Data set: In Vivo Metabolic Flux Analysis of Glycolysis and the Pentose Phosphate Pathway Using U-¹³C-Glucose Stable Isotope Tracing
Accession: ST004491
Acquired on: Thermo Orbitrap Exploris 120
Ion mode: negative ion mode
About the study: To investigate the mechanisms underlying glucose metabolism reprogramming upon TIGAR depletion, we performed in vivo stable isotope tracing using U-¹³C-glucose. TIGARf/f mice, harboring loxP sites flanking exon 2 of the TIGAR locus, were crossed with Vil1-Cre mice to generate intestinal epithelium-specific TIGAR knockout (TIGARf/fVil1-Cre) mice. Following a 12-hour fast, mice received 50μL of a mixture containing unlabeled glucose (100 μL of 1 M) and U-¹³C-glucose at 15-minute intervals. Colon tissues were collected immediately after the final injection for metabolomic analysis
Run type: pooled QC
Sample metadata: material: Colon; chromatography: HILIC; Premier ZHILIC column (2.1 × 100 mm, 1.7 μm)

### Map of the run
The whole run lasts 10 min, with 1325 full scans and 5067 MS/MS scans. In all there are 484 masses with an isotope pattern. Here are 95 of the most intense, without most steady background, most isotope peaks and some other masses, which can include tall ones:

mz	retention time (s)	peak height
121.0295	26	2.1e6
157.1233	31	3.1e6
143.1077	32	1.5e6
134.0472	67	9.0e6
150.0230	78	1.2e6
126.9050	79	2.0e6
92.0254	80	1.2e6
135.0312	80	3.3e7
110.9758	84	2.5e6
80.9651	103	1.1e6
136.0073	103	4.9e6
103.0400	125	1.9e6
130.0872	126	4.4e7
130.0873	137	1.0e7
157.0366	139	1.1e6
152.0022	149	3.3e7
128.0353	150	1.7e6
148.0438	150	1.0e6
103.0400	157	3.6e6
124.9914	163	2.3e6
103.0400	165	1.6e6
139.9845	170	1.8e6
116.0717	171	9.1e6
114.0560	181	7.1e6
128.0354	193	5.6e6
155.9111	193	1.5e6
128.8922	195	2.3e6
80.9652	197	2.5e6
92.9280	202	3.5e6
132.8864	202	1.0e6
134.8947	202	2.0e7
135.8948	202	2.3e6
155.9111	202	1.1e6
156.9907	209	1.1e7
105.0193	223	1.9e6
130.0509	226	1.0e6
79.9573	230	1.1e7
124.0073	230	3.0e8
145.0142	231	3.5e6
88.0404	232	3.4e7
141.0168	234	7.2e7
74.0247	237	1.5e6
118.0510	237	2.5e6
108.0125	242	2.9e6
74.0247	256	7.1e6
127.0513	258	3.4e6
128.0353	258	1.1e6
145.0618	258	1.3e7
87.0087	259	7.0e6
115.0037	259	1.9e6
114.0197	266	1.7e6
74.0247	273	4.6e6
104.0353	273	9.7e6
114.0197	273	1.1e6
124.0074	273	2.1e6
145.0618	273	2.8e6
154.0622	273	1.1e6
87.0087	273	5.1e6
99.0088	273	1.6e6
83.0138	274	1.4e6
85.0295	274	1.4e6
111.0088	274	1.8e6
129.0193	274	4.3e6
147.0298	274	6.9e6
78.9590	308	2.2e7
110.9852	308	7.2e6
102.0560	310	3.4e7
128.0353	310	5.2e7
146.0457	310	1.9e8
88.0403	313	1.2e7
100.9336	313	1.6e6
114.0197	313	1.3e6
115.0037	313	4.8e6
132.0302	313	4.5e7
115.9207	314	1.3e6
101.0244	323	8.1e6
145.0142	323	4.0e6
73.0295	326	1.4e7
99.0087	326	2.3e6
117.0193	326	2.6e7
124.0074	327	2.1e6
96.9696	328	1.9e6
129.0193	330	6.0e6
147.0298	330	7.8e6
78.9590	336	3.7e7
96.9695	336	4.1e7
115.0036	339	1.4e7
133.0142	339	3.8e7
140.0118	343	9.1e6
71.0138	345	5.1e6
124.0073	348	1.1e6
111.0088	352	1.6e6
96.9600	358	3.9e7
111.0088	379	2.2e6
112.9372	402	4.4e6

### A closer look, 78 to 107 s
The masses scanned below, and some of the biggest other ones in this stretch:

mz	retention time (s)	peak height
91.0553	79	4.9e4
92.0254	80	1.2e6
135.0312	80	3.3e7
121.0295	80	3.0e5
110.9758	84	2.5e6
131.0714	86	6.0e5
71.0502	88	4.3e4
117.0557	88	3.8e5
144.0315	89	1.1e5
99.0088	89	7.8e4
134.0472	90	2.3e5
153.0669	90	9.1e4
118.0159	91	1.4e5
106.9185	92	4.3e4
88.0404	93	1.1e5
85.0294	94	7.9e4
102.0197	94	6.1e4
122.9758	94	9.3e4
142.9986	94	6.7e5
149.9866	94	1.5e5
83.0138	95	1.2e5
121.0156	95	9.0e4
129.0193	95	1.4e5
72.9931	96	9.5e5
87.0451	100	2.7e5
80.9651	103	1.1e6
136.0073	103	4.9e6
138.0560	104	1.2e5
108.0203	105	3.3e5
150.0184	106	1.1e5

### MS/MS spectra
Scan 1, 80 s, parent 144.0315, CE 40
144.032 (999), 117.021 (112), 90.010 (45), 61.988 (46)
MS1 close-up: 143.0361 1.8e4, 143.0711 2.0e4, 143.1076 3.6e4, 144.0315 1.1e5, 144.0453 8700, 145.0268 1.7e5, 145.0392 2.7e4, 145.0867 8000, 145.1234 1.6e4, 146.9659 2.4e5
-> Ion formula C6H2N5-; adduct and structure open. Confidence 1.00.
Peak assignments:
- 90.010 C4N3- loss of C2H2N2
- 144.032 precursor

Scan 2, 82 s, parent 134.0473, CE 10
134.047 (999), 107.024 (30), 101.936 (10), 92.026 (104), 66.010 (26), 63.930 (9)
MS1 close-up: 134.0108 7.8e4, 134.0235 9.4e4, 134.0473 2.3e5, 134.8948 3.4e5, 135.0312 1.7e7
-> Ion formula C5H4N5-; adduct and structure open. Confidence 1.00.
Peak assignments:
- 92.026 C4H2N3- loss of CH2N2
- 134.047 precursor

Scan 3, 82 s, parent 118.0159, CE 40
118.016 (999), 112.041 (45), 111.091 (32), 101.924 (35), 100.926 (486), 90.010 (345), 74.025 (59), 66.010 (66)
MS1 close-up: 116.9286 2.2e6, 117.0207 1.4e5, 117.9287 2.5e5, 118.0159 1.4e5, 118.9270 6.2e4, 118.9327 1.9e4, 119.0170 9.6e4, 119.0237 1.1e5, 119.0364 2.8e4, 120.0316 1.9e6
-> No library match. No formula scored well. Small ions: 74.025 C2H4NO2-. The spectrum may be mixed.

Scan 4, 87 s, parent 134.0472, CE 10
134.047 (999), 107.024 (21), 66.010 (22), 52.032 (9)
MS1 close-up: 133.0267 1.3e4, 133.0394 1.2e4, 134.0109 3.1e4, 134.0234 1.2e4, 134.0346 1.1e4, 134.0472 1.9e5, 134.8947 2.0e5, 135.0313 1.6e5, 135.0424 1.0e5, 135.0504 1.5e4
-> Ion formula C5H4N5-; adduct and structure open. Confidence 0.99.

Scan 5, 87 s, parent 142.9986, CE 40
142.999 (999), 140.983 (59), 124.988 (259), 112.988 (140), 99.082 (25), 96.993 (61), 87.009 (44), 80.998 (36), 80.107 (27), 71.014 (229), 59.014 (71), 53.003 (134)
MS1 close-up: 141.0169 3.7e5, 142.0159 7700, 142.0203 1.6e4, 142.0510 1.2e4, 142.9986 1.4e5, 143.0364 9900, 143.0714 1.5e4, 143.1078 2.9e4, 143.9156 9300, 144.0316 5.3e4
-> Ion formula C5H3O5-; adduct and structure open. Confidence 1.00.
Peak assignments:
- 53.003 C3HO- loss of C2H2O4
- 59.014 C2H3O2- loss of C3O3
- 71.014 C3H3O2- loss of C2O3
- 80.998 C4HO2- loss of CH2O3
- 87.009 C3H3O3- loss of C2O2
- 96.993 C4HO3- loss of CH2O2
- 112.988 C4HO4- loss of CH2O
- 142.999 precursor

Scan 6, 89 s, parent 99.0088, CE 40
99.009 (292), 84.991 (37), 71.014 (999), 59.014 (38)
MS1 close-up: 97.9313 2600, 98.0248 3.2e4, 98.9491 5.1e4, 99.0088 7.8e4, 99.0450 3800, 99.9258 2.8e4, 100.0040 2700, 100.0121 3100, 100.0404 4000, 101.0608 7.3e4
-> Ion formula C4H3O3-; adduct and structure open. Confidence 0.99.
Peak assignments:
- 71.014 C3H3O2- loss of CO
- 99.009 precursor

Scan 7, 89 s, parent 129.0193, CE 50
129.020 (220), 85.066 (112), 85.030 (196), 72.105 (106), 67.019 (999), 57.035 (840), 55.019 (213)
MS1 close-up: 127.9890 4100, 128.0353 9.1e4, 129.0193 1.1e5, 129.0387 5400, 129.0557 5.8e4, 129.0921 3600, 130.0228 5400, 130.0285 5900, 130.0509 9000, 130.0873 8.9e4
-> Ion formula C5H5O4-; adduct and structure open. Confidence 1.00.
Peak assignments:
- 55.019 C3H3O- loss of C2H2O3
- 57.035 C3H5O- loss of C2O3
- 67.019 C4H3O- loss of CH2O3
- 85.030 C4H5O2- loss of CO2
- 129.020 precursor

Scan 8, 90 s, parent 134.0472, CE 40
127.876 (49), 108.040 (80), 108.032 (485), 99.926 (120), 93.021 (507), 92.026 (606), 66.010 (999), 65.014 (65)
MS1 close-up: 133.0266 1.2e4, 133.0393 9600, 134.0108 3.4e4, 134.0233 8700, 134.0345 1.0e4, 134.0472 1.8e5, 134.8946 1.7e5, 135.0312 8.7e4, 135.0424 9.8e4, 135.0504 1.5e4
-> Ion formula C5H4N5-; adduct and structure open. Confidence 1.00.
Peak assignments:
- 65.014 C3HN2- loss of C2H3N3
- 92.026 C4H2N3- loss of CH2N2

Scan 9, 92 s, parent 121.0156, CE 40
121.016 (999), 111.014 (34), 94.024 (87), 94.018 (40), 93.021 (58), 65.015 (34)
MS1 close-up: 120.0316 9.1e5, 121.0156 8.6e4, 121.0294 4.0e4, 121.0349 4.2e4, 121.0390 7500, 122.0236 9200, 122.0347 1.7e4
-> Tentative composition C4HN4O-. The spectrum may be mixed.

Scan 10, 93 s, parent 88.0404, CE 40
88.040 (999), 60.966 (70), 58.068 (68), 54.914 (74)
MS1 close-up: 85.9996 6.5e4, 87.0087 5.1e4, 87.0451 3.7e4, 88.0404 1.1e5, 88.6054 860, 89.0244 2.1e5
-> Likely formula C3H7NO2 ([M-H]-, ion C3H6NO2-).

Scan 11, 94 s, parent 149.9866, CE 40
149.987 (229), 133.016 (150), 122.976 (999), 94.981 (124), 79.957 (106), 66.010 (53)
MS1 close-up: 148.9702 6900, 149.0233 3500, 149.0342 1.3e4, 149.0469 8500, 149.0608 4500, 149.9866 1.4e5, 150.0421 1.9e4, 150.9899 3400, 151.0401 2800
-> Likely formula C3H5NO4S ([M-H]-, ion C3H4NO4S-). Confidence 0.85.
Peak assignments:
- 94.981 CH3O3S- loss of C2HNO
- 122.976 C2H3O4S- loss of HCN
- 149.987 precursor

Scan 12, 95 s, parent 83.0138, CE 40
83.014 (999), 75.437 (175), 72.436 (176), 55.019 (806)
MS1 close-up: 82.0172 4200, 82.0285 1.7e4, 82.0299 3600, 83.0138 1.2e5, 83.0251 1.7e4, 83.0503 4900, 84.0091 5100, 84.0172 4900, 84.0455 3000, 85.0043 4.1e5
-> Ion formula C4H3O2-; adduct and structure open. Possibly formed in the source. Confidence 0.94.
Peak assignments:
- 55.019 C3H3O- loss of CO
- 83.014 precursor

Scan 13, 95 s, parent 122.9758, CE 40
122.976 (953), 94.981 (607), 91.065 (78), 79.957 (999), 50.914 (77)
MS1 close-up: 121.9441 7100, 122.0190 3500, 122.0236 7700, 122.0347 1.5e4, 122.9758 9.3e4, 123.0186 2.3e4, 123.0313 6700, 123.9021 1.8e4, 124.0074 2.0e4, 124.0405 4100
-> Elutes with scan 11, whose fragments include this mass, so it may be a piece formed before the scan. From this scan alone: Ion formula C2H3O4S-; adduct and structure open. Confidence 0.96.
Peak assignments:
- 94.981 CH3O3S- loss of CO
- 122.976 precursor

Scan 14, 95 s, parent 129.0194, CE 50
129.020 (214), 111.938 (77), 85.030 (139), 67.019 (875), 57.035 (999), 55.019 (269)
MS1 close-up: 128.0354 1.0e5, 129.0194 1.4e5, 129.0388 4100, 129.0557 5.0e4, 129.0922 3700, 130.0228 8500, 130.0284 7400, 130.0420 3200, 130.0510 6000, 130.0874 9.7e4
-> Ion formula C5H5O4-; adduct and structure open. Confidence 1.00.
Peak assignments:
- 55.019 C3H3O- loss of C2H2O3
- 57.035 C3H5O- loss of C2O3
- 67.019 C4H3O- loss of CH2O3
- 85.030 C4H5O2- loss of CO2
- 129.020 precursor

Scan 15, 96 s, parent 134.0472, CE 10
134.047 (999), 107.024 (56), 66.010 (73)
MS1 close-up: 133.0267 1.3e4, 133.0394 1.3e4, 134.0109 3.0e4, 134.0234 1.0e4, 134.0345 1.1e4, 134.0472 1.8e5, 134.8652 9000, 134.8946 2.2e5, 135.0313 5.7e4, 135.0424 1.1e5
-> Ion formula C5H4N5-; adduct and structure open. Confidence 1.00.

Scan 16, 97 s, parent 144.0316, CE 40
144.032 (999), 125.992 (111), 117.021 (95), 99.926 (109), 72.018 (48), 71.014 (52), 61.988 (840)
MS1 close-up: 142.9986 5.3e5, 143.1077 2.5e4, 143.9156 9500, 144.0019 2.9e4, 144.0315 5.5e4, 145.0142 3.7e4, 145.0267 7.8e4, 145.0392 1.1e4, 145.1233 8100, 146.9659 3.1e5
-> Tentative composition C6H2N5-. The spectrum may be mixed.

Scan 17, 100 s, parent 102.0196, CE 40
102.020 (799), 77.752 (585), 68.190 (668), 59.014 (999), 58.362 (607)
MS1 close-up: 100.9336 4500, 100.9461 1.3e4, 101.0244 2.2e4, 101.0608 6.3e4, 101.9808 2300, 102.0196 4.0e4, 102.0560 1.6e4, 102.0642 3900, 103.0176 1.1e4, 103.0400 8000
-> Ion formula C3H4NO3-; adduct and structure open. A better scan would help confirm this. Some main peaks are unassigned, so the spectrum may be mixed.

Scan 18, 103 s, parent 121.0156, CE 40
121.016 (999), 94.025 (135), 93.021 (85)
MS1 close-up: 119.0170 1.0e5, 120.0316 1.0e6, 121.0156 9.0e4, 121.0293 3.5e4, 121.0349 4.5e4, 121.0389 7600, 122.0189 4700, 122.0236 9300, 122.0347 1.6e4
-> Tentative composition C4HN4O-. A better scan would help confirm this.

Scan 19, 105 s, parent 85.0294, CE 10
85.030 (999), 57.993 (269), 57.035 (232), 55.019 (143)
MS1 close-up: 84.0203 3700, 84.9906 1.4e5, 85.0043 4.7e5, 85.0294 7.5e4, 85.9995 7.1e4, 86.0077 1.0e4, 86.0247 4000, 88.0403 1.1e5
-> Likely formula C4H6O2 ([M-H]-, ion C4H5O2-). Confidence 0.95. The spectrum may be mixed.
Ranked candidates for C4H6O2 [M-H]-:
- Methacrylic acid, C=C(C)C(=O)O: 0.31
- Crotonic acid, CC=CC(=O)O: 0.14
- not listed: 0.55
Peak assignments:
- 55.019 C3H3O- loss of CH2O
- 57.035 C3H5O- loss of CO
- 85.030 precursor

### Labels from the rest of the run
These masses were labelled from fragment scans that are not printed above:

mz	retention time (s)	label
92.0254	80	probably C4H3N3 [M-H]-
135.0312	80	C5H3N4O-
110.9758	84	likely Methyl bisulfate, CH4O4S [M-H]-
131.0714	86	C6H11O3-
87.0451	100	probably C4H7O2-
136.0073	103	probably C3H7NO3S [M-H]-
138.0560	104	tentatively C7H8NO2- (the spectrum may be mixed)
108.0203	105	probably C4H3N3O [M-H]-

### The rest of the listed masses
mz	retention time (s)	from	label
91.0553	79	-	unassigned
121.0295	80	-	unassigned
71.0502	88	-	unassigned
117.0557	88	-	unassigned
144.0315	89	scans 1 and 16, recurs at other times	C6H2N5- (perhaps background, or a peak's tail)
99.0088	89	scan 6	C4H3O3-
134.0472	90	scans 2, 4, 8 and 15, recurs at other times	C5H4N5- (perhaps background, or a peak's tail)
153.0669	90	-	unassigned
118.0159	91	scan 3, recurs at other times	unassigned (perhaps background, or a peak's tail)
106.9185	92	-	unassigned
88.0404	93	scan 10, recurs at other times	probably C3H7NO2 [M-H]- (perhaps background, or a peak's tail)
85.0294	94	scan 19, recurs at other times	probably C4H6O2 [M-H]- (the spectrum may be mixed) (perhaps background, or a peak's tail)
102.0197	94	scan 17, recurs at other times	probably C3H4NO3- (the spectrum may be mixed) (perhaps background, or a peak's tail)
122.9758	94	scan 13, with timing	C2H3O4S-, probably an in-source fragment of the molecule that gives 149.9866 (C3H5NO4S)
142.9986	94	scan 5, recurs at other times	C5H3O5- (perhaps background, or a peak's tail)
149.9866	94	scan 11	probably C3H5NO4S [M-H]-
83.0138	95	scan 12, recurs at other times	probably C4H3O2- (perhaps background, or a peak's tail)
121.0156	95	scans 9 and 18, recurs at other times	tentatively C4HN4O- (the spectrum may be mixed) (perhaps background, or a peak's tail)
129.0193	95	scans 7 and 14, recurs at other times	C5H5O4- (perhaps background, or a peak's tail)
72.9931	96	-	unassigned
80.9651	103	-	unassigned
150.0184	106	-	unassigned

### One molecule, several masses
- At 94 s, 2 masses probably come from one molecule, C3H5NO4S: 149.9866 [M-H]- and 122.9758 fragment.